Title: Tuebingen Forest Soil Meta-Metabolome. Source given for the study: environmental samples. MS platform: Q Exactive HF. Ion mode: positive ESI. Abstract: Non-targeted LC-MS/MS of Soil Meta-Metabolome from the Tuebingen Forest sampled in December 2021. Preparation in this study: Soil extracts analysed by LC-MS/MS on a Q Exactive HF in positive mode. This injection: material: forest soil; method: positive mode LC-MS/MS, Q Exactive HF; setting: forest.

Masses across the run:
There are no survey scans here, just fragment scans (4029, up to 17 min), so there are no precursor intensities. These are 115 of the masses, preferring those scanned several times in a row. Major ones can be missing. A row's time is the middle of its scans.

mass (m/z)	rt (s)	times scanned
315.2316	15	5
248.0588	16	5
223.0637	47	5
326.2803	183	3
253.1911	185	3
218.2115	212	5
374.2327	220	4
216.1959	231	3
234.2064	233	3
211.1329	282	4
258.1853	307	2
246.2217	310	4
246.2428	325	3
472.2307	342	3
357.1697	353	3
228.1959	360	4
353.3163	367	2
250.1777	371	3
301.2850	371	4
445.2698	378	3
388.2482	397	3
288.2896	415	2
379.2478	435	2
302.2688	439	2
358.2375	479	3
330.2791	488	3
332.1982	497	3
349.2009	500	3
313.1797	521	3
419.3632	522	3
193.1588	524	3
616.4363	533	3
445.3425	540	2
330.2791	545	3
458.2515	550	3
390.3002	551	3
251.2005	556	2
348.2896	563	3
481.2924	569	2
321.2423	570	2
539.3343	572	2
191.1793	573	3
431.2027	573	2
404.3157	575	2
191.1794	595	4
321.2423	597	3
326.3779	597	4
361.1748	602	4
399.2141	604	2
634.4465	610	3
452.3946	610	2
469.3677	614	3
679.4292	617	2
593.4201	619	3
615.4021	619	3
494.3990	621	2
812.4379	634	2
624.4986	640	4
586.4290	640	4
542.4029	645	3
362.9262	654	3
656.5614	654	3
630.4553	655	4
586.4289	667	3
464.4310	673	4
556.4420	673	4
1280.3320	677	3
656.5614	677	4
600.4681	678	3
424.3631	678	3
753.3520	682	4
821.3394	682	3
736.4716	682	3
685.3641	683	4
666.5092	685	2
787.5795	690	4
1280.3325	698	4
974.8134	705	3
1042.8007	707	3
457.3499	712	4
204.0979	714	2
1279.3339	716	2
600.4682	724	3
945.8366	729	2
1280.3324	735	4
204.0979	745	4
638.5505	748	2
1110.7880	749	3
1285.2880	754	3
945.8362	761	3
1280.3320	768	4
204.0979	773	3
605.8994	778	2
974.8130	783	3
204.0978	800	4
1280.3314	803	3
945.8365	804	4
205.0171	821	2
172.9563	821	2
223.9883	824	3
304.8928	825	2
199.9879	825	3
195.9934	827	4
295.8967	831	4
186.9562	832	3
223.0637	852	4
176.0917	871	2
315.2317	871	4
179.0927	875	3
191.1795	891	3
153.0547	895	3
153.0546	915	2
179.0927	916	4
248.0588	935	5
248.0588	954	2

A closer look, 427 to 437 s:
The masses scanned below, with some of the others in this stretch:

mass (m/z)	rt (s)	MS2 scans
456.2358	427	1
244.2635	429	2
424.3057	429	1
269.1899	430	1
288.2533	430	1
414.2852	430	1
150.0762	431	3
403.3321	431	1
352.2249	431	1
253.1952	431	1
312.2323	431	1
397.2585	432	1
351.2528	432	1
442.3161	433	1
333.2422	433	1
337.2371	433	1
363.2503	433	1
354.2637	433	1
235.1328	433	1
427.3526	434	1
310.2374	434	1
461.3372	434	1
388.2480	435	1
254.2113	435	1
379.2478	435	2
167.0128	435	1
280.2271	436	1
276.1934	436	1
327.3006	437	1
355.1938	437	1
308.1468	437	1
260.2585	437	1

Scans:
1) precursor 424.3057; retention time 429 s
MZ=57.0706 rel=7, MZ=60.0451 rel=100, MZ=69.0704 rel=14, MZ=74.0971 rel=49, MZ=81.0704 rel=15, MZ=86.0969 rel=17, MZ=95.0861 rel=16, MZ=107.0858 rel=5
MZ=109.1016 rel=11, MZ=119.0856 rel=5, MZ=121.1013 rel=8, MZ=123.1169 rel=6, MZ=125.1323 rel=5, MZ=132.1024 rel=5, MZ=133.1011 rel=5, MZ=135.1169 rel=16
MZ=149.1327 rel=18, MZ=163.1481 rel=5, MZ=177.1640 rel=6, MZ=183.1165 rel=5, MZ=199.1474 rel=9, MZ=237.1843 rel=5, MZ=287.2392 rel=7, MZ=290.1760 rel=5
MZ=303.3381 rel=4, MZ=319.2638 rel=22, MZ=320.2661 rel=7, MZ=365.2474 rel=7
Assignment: Ion formula C24H42NO5+; adduct and structure open. (p = 0.91).
Assigned peaks:
m/z 57.0706 C4H9+
m/z 60.0451 C2H6NO+
m/z 69.0704 C5H9+
m/z 74.0971 C4H12N+
m/z 81.0704 C6H9+
m/z 86.0969 C5H12N+
m/z 95.0861 C7H11+
m/z 107.0858 C8H11+
m/z 109.1016 C8H13+
m/z 119.0856 C9H11+
m/z 123.1169 C9H15+
m/z 125.1323 C9H17+
m/z 132.1024 C6H14NO2+
m/z 135.1169 C10H15+
m/z 149.1327 C11H17+
m/z 163.1481 C12H19+
m/z 177.1640 C13H21+
m/z 183.1165 C14H15+
m/z 319.2638 C21H35O2+

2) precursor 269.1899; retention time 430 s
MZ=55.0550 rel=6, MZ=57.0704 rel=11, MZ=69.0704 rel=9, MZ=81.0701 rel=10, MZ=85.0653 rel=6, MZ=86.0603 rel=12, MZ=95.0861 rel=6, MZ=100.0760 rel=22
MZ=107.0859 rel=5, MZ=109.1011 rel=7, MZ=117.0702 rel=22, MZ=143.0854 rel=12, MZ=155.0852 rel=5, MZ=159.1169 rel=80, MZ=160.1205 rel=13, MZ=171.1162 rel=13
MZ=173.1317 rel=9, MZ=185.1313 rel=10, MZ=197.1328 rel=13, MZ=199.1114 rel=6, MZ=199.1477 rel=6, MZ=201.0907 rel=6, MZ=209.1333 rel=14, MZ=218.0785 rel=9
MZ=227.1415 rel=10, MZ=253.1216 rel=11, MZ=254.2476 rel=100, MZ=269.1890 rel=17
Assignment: Ion formula C19H25O+; adduct and structure open. A better scan would help confirm this.

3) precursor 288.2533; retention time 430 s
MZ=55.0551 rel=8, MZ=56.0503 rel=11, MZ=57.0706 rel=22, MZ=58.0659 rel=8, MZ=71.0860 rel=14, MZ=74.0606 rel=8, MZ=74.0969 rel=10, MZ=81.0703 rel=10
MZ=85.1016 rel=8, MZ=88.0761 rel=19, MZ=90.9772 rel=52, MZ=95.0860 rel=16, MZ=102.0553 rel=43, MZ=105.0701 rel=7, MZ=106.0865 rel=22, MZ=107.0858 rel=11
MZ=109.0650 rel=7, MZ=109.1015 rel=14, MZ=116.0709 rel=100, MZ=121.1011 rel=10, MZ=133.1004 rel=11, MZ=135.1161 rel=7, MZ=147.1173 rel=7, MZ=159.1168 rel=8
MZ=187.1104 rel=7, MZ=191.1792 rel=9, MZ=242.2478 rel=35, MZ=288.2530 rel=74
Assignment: C16H34NO3+; most likely C16H33NO3 as [M+H]+. No structure assigned. (p = 0.84).
Structure candidates for C16H33NO3 [M+H]+, most likely first:
2-(dodecylamino)-3-hydroxybutanoic acid, CCCCCCCCCCCCNC(C(=O)O)C(C)O (0.07)
Lauryl diethanolamide, CCCCCCCCCCCC(=O)N(CCO)CCO (0.05)
CCCCCCCCCCCCCNC(CO)C(=O)O (0.03)
not listed (0.85)
Assigned peaks:
m/z 55.0551 C4H7+
m/z 56.0503 C3H6N+
m/z 57.0706 C4H9+
m/z 58.0659 C3H8N+
m/z 71.0860 C5H11+
m/z 74.0606 C3H8NO+
m/z 74.0969 C4H12N+
m/z 81.0703 C6H9+
m/z 85.1016 C6H13+
m/z 88.0761 C4H10NO+
m/z 95.0860 C7H11+
m/z 102.0553 C4H8NO2+
m/z 105.0701 C8H9+
m/z 106.0865 C4H12NO2+
m/z 107.0858 C8H11+
m/z 109.0650 C7H9O+
m/z 109.1015 C8H13+
m/z 116.0709 C5H10NO2+
m/z 147.1173 C11H15+
m/z 191.1792 C14H23+
m/z 242.2478 C15H32NO+ loss of CH2O2
m/z 288.2530 C16H34NO3+ precursor

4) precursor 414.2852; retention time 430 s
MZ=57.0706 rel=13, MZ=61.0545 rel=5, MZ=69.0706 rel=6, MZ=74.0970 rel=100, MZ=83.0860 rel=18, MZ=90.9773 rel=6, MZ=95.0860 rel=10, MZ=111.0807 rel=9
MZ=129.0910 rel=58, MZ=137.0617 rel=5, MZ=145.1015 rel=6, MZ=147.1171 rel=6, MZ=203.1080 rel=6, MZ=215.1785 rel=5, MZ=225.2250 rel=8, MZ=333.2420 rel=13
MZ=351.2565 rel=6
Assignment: Ion formula C22H40NO6+; adduct and structure open. A better scan would help confirm this. (p = 0.97).
Assigned peaks:
m/z 57.0706 C4H9+
m/z 69.0706 C5H9+
m/z 83.0860 C6H11+
m/z 95.0860 C7H11+
m/z 111.0807 C7H11O+
m/z 129.0910 C7H13O2+
m/z 145.1015 C11H13+
m/z 147.1171 C11H15+
m/z 203.1080 C13H15O2+

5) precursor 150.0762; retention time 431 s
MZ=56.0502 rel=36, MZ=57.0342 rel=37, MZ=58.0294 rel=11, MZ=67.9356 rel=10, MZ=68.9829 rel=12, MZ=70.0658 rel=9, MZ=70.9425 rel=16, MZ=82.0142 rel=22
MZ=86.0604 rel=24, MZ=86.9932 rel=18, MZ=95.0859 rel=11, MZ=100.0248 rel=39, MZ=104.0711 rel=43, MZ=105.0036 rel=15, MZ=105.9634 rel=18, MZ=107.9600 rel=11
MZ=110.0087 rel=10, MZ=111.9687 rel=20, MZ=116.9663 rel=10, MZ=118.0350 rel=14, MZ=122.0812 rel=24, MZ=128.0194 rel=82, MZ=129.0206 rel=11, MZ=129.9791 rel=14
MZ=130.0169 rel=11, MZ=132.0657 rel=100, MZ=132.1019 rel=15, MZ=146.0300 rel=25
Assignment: C5H12NO4+; most likely C5H11NO4 as [M+H]+. No structure assigned. Some main peaks are unassigned, so the spectrum may be mixed.

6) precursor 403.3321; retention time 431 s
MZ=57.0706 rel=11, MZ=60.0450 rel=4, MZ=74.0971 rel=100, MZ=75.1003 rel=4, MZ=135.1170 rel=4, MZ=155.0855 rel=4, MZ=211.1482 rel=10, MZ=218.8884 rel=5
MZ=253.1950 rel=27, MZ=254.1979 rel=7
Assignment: Fragments with one fitting formula: 74.0971 C4H12N+. Ranked ion formulas (unconfirmed): C25H43N2O2+ 0.48. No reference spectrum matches.

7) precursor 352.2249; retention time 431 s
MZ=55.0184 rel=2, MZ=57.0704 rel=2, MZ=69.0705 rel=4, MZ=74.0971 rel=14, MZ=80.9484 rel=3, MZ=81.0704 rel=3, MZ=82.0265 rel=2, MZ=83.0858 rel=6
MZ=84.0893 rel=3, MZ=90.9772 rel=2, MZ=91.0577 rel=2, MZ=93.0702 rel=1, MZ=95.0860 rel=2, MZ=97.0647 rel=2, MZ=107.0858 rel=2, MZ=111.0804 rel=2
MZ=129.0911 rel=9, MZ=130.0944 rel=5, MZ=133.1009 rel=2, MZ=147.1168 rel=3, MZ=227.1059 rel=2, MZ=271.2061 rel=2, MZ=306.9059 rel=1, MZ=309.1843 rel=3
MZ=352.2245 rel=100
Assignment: Ion formula probably C21H31NNaO2+. Another ion of the same compound would help confirm this. (p = 0.89).
Assigned peaks:
m/z 55.0184 C3H3O+
m/z 57.0704 C4H9+
m/z 69.0705 C5H9+
m/z 74.0971 C4H12N+
m/z 81.0704 C6H9+
m/z 82.0265 C2H5NNaO+
m/z 83.0858 C6H11+
m/z 93.0702 C7H9+
m/z 95.0860 C7H11+
m/z 97.0647 C6H9O+
m/z 107.0858 C8H11+
m/z 111.0804 C7H11O+
m/z 129.0911 C7H13O2+
m/z 147.1168 C11H15+
m/z 271.2061 C19H27O+ loss of C2H4NNaO
m/z 352.2245 C21H31NNaO2+ precursor

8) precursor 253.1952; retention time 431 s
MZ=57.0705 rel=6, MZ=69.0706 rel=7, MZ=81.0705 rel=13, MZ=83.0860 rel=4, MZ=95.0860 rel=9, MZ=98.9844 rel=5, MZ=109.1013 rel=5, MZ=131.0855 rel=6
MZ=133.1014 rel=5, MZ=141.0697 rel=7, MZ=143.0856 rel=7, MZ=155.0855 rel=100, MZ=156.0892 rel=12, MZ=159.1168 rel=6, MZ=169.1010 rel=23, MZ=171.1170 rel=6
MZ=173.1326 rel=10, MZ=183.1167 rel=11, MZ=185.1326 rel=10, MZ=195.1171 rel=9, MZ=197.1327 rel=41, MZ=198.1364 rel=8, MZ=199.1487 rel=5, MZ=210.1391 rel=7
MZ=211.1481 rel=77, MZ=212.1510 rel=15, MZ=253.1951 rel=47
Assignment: Ion formula C19H25+; adduct and structure open. (p = 1.00).
Assigned peaks:
m/z 57.0705 C4H9+
m/z 69.0706 C5H9+
m/z 81.0705 C6H9+
m/z 83.0860 C6H11+
m/z 95.0860 C7H11+
m/z 109.1013 C8H13+
m/z 131.0855 C10H11+
m/z 141.0697 C11H9+
m/z 143.0856 C11H11+
m/z 155.0855 C12H11+ loss of C7H14
m/z 159.1168 C12H15+ loss of C7H10
m/z 169.1010 C13H13+ loss of C6H12
m/z 171.1170 C13H15+ loss of C6H10
m/z 173.1326 C13H17+ loss of C6H8
m/z 183.1167 C14H15+ loss of C5H10
m/z 185.1326 C14H17+ loss of C5H8
m/z 195.1171 C15H15+ loss of C4H10
m/z 197.1327 C15H17+ loss of C4H8
m/z 199.1487 C15H19+ loss of C4H6
m/z 211.1481 C16H19+ loss of C3H6
m/z 253.1951 C19H25+ precursor

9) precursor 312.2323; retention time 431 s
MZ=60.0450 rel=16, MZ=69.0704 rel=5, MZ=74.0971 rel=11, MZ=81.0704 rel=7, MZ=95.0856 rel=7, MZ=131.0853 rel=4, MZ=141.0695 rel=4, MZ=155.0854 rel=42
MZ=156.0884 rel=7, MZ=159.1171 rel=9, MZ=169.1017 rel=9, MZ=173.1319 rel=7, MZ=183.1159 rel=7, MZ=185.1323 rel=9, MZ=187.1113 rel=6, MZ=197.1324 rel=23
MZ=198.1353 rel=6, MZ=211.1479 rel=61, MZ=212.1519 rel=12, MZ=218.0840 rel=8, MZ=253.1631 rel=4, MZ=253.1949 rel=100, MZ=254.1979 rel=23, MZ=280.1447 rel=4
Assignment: Ion formula C21H30NO+; adduct and structure open. (p = 0.94).
Assigned peaks:
m/z 60.0450 C2H6NO+
m/z 69.0704 C5H9+
m/z 74.0971 C4H12N+
m/z 81.0704 C6H9+
m/z 95.0856 C7H11+
m/z 131.0853 C10H11+
m/z 141.0695 C11H9+
m/z 155.0854 C12H11+
m/z 159.1171 C12H15+
m/z 169.1017 C13H13+
m/z 173.1319 C13H17+
m/z 185.1323 C14H17+
m/z 187.1113 C13H15O+
m/z 197.1324 C15H17+
m/z 211.1479 C16H19+
m/z 253.1949 C19H25+ loss of C2H5NO

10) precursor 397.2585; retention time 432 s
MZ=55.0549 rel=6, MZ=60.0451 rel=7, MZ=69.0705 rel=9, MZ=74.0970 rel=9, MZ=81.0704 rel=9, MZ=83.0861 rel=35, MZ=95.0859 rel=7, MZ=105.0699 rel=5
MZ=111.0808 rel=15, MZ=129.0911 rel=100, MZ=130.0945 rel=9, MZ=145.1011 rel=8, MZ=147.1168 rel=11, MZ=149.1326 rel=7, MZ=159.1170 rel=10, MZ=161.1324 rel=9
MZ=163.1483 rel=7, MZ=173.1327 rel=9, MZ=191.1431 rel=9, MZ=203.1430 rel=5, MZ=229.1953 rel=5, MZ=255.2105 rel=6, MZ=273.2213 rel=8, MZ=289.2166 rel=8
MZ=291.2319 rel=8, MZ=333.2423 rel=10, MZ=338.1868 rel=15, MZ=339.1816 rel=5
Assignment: Ion formula probably C22H37O6+. (p = 0.78).
Assigned peaks:
m/z 55.0549 C4H7+
m/z 69.0705 C5H9+
m/z 81.0704 C6H9+
m/z 83.0861 C6H11+
m/z 95.0859 C7H11+
m/z 105.0699 C8H9+
m/z 111.0808 C7H11O+
m/z 129.0911 C7H13O2+
m/z 145.1011 C11H13+
m/z 147.1168 C11H15+
m/z 149.1326 C11H17+
m/z 159.1170 C12H15+
m/z 161.1324 C12H17+
m/z 163.1483 C12H19+
m/z 173.1327 C13H17+
m/z 191.1431 C13H19O+
m/z 203.1430 C14H19O+
m/z 229.1953 C17H25+
m/z 255.2105 C19H27+
m/z 273.2213 C19H29O+
m/z 289.2166 C19H29O2+
m/z 291.2319 C19H31O2+
m/z 333.2423 C21H33O3+ loss of CH2O2 + H2O
m/z 339.1816 C18H27O6+ loss of C4H10

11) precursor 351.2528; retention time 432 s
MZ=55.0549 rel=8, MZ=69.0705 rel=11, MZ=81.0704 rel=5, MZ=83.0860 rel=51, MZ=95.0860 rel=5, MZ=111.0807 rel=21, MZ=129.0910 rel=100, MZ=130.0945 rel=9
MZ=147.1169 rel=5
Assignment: C21H35O4+; most likely C21H34O4 as [M+H]+. No structure assigned. (p = 0.92).
Assigned peaks:
m/z 55.0549 C4H7+
m/z 69.0705 C5H9+
m/z 81.0704 C6H9+
m/z 83.0860 C6H11+
m/z 95.0860 C7H11+
m/z 111.0807 C7H11O+
m/z 129.0910 C7H13O2+
m/z 147.1169 C11H15+

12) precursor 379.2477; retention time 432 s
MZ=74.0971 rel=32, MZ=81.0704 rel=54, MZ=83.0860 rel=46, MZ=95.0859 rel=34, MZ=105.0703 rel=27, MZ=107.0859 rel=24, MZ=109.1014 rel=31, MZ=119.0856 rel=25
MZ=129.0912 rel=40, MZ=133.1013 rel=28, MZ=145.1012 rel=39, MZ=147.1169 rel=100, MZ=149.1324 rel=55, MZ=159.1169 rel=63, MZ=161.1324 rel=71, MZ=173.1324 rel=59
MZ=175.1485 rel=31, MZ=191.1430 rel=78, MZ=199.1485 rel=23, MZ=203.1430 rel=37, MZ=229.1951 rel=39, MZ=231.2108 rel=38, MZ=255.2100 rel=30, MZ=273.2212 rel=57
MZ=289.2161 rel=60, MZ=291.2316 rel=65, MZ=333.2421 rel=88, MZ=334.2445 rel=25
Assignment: C22H35O5+; most likely C22H34O5 as [M+H]+. No structure assigned. (p = 0.96).
Assigned peaks:
m/z 81.0704 C6H9+
m/z 83.0860 C6H11+
m/z 95.0859 C7H11+
m/z 105.0703 C8H9+
m/z 107.0859 C8H11+
m/z 109.1014 C8H13+
m/z 119.0856 C9H11+
m/z 129.0912 C7H13O2+
m/z 145.1012 C11H13+
m/z 147.1169 C11H15+
m/z 149.1324 C11H17+
m/z 159.1169 C12H15+
m/z 161.1324 C12H17+
m/z 173.1324 C13H17+
m/z 175.1485 C13H19+
m/z 191.1430 C13H19O+
m/z 199.1485 C15H19+
m/z 203.1430 C14H19O+
m/z 229.1951 C17H25+
m/z 231.2108 C17H27+
m/z 273.2212 C19H29O+
m/z 289.2161 C19H29O2+ loss of C3H6O3
m/z 291.2316 C19H31O2+ loss of C3H4O3

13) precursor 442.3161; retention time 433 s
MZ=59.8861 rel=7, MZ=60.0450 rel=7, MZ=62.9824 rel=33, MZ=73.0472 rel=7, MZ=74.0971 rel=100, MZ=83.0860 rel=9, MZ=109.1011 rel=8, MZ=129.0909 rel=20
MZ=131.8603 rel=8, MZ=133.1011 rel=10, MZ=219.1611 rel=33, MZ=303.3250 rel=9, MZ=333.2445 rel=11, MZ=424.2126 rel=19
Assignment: Ion formula probably C24H44NO6+. A better scan would help confirm this. (p = 0.79).
Assigned peaks:
m/z 60.0450 C2H6NO+
m/z 74.0971 C4H12N+
m/z 83.0860 C6H11+
m/z 109.1011 C8H13+
m/z 129.0909 C7H13O2+

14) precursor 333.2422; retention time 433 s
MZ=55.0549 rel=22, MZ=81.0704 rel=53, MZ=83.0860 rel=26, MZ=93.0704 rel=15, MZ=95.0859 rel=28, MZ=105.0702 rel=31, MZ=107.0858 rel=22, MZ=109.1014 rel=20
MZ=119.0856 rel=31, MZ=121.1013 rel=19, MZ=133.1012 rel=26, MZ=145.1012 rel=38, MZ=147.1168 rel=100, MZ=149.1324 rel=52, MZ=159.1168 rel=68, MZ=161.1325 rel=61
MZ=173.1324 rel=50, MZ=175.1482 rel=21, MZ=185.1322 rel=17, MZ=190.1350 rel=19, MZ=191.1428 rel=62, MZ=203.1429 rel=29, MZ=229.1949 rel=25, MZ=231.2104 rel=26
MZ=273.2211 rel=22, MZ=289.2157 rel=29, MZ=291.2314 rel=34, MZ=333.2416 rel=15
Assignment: Ion formula C21H33O3+; adduct and structure open. (p = 1.00).
Assigned peaks:
m/z 55.0549 C4H7+
m/z 81.0704 C6H9+
m/z 83.0860 C6H11+
m/z 93.0704 C7H9+
m/z 95.0859 C7H11+
m/z 105.0702 C8H9+
m/z 107.0858 C8H11+
m/z 109.1014 C8H13+
m/z 119.0856 C9H11+
m/z 145.1012 C11H13+
m/z 147.1168 C11H15+
m/z 149.1324 C11H17+
m/z 159.1168 C12H15+
m/z 161.1325 C12H17+
m/z 173.1324 C13H17+
m/z 175.1482 C13H19+
m/z 185.1322 C14H17+
m/z 190.1350 C13H18O+•
m/z 191.1428 C13H19O+
m/z 203.1429 C14H19O+
m/z 229.1949 C17H25+
m/z 231.2104 C17H27+
m/z 273.2211 C19H29O+ loss of C2H4O2
m/z 333.2416 C21H33O3+ precursor

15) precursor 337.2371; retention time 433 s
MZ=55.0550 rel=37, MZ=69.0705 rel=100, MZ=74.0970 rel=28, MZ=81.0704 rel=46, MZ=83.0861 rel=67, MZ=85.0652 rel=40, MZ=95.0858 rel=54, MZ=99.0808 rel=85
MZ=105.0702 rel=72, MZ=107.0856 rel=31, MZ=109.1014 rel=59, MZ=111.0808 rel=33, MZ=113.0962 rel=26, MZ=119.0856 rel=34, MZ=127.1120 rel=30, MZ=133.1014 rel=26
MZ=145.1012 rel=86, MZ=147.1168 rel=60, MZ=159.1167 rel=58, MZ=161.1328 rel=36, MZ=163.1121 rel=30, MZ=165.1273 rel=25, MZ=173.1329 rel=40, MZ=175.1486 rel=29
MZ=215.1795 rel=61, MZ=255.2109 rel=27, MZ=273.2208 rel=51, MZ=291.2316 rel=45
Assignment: Ion formula C20H33O4+; adduct and structure open. (p = 1.00).
Assigned peaks:
m/z 55.0550 C4H7+
m/z 69.0705 C5H9+
m/z 81.0704 C6H9+
m/z 83.0861 C6H11+
m/z 85.0652 C5H9O+
m/z 95.0858 C7H11+
m/z 99.0808 C6H11O+
m/z 105.0702 C8H9+
m/z 107.0856 C8H11+
m/z 109.1014 C8H13+
m/z 111.0808 C7H11O+
m/z 113.0962 C7H13O+
m/z 119.0856 C9H11+
m/z 127.1120 C8H15O+
m/z 145.1012 C11H13+
m/z 147.1168 C11H15+
m/z 159.1167 C12H15+
m/z 161.1328 C12H17+
m/z 163.1121 C11H15O+
m/z 165.1273 C11H17O+
m/z 173.1329 C13H17+
m/z 175.1486 C13H19+
m/z 215.1795 C16H23+
m/z 255.2109 C19H27+
m/z 291.2316 C19H31O2+ loss of CH2O2

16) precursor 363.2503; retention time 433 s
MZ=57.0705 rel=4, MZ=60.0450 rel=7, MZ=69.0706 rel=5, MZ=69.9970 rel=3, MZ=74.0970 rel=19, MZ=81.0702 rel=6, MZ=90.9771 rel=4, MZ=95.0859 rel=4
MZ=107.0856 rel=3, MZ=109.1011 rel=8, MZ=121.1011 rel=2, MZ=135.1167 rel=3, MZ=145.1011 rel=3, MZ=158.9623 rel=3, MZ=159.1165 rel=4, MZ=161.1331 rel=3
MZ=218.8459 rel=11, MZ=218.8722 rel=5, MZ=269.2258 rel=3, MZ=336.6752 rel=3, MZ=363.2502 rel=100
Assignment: Ion formula C20H36NaO4+; adduct and structure open. A better scan would help confirm this.

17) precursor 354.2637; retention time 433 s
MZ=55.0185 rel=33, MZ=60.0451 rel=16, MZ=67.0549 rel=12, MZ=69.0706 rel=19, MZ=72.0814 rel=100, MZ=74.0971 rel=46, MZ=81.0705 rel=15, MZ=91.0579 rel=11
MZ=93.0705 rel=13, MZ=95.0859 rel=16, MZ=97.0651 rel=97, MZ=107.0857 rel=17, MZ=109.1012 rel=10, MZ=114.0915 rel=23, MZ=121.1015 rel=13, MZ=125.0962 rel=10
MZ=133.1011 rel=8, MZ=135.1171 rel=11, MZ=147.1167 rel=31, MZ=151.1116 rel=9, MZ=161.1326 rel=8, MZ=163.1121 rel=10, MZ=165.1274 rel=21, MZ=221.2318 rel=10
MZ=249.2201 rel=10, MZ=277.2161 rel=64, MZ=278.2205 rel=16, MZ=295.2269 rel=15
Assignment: Ion formula C20H36NO4+; adduct and structure open. (p = 0.98).
Assigned peaks:
m/z 55.0185 C3H3O+
m/z 67.0549 C5H7+
m/z 69.0706 C5H9+
m/z 81.0705 C6H9+
m/z 93.0705 C7H9+
m/z 95.0859 C7H11+
m/z 97.0651 C6H9O+
m/z 107.0857 C8H11+
m/z 109.1012 C8H13+
m/z 125.0962 C8H13O+
m/z 135.1171 C10H15+
m/z 147.1167 C11H15+
m/z 151.1116 C10H15O+
m/z 161.1326 C12H17+
m/z 163.1121 C11H15O+
m/z 165.1274 C11H17O+
m/z 277.2161 C18H29O2+ loss of C2H7NO2
m/z 295.2269 C18H31O3+ loss of C2H5NO

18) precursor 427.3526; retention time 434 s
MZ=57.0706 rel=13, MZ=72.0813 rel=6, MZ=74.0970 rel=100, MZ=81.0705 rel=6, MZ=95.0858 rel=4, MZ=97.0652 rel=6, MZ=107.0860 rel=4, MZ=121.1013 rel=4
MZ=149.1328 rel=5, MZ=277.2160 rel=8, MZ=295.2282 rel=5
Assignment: Ranked ion formulas (unconfirmed): C24H47N2O4+ 0.64. If right, neutral C24H46N2O4, [M+H]+. If C24H47N2O4+: peaks explained: 295.2282 C18H31O3+, 149.1328 C11H17+, 107.0860 C8H11+, 97.0652 C6H9O+, 95.0858 C7H11+, 81.0705 C6H9+, 74.0970 C4H12N+, 72.0813 C4H10N+, 57.0706 C4H9+. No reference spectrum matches.

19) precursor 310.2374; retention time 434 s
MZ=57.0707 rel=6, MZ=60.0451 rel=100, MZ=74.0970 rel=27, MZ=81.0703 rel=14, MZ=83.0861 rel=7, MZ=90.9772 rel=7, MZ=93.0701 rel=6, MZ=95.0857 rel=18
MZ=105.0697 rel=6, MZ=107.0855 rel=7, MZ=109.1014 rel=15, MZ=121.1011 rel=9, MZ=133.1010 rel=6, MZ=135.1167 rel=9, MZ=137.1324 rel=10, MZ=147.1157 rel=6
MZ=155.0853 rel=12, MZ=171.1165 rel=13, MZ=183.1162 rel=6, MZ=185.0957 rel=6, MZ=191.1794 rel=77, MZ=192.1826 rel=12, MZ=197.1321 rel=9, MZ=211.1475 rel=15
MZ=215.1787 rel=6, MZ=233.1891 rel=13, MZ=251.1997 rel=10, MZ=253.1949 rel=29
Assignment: C18H32NO3+; most likely C18H31NO3 as [M+H]+. No structure assigned. (p = 0.77).
Structure candidates for C18H31NO3 [M+H]+, most likely first:
2-acetamidotetradeca-5,7-dien-3-yl acetate, CCCCCCC=CC=CCC(OC(C)=O)C(C)NC(C)=O (0.14)
not listed (0.86)
Assigned peaks:
m/z 57.0707 C4H9+
m/z 60.0451 C2H6NO+
m/z 74.0970 C4H12N+
m/z 81.0703 C6H9+
m/z 83.0861 C6H11+
m/z 93.0701 C7H9+
m/z 95.0857 C7H11+
m/z 105.0697 C8H9+
m/z 107.0855 C8H11+
m/z 109.1014 C8H13+
m/z 135.1167 C10H15+
m/z 137.1324 C10H17+
m/z 155.0853 C12H11+
m/z 191.1794 C14H23+
m/z 197.1321 C15H17+

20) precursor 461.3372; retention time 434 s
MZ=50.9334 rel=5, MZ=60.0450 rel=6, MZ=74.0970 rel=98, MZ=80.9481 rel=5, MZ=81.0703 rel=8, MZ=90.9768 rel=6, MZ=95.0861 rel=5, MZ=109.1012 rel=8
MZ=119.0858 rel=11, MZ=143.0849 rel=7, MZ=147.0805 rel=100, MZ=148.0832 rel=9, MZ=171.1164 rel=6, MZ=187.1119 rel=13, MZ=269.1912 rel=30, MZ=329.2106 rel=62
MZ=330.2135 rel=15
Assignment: Ion formula probably C27H45N2O4+. (p = 0.53).
Assigned peaks:
m/z 60.0450 C2H6NO+
m/z 74.0970 C4H12N+
m/z 81.0703 C6H9+
m/z 95.0861 C7H11+
m/z 109.1012 C8H13+
m/z 119.0858 C9H11+
m/z 143.0849 C11H11+
m/z 147.0805 C10H11O+
m/z 171.1164 C13H15+
m/z 187.1119 C13H15O+
m/z 269.1912 C19H25O+

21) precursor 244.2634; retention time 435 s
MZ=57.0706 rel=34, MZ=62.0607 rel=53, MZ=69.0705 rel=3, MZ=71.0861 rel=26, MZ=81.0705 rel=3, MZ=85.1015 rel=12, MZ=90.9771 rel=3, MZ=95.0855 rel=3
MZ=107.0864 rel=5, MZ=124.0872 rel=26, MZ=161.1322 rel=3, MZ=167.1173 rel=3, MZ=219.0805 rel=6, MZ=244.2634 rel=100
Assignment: C15H34NO+; most likely C15H33NO as [M+H]+. No structure assigned. (p = 0.95).
Structure candidates for C15H33NO [M+H]+, most likely first:
2-(tridecan-2-ylamino)ethanol, CCCCCCCCCCCC(C)NCCO (0.15)
not listed (0.85)
Assigned peaks:
m/z 57.0706 C4H9+
m/z 62.0607 C2H8NO+
m/z 69.0705 C5H9+
m/z 71.0861 C5H11+
m/z 81.0705 C6H9+
m/z 85.1015 C6H13+
m/z 95.0855 C7H11+
m/z 244.2634 C15H34NO+ precursor

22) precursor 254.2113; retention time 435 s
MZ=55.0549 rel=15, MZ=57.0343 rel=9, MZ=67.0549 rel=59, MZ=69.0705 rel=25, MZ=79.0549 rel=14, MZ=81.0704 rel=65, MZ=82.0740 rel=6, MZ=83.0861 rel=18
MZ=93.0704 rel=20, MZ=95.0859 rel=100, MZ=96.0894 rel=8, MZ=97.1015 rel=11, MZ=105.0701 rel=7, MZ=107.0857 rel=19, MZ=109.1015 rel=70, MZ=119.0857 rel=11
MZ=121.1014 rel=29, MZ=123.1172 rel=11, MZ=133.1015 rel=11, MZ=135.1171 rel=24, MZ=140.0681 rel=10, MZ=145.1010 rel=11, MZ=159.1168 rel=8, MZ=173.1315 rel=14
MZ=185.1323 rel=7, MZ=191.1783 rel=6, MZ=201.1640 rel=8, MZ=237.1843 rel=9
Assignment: Ion formula C15H28NO2+; adduct and structure open. (p = 1.00).
Assigned peaks:
m/z 55.0549 C4H7+
m/z 57.0343 C3H5O+
m/z 67.0549 C5H7+
m/z 69.0705 C5H9+
m/z 79.0549 C6H7+
m/z 81.0704 C6H9+
m/z 83.0861 C6H11+
m/z 93.0704 C7H9+
m/z 95.0859 C7H11+
m/z 97.1015 C7H13+
m/z 105.0701 C8H9+
m/z 107.0857 C8H11+
m/z 109.1015 C8H13+
m/z 119.0857 C9H11+
m/z 123.1172 C9H15+
m/z 135.1171 C10H15+
m/z 159.1168 C12H15+
m/z 201.1640 C15H21+ loss of 2 H2O + NH3

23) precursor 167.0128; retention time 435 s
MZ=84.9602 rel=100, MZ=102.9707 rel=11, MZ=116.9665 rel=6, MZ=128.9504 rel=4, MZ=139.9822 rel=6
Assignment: Likely inorganic or metal-containing ion. (p = 0.80)

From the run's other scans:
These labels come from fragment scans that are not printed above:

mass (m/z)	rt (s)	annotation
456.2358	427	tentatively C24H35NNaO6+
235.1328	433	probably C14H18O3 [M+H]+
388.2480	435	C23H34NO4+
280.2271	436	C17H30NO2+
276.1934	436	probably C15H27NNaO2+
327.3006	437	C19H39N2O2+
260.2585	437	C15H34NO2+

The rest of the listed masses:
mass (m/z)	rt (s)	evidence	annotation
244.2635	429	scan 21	probably C15H33NO [M+H]+
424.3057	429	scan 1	C24H42NO5+
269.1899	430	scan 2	probably C19H25O+
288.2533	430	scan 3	probably C16H33NO3 [M+H]+
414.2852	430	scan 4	probably C22H40NO6+
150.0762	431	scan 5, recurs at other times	probably C5H11NO4 [M+H]+ (the spectrum may be mixed) (perhaps background, or a peak's tail)
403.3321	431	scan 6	unassigned
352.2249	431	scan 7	tentatively C21H31NNaO2+
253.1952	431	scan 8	C19H25+
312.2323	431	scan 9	C21H30NO+
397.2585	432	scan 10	tentatively C22H37O6+
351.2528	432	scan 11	probably C21H34O4 [M+H]+
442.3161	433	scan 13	tentatively C24H44NO6+
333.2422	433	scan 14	C21H33O3+
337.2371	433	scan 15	C20H33O4+
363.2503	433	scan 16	probably C20H36NaO4+
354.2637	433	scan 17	C20H36NO4+
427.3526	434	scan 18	unassigned
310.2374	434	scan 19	probably C18H31NO3 [M+H]+
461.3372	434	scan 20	tentatively C27H45N2O4+
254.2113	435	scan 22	C15H28NO2+
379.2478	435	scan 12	probably C22H34O5 [M+H]+
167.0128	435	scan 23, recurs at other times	probably an inorganic or metal-containing ion (perhaps background, or a peak's tail)
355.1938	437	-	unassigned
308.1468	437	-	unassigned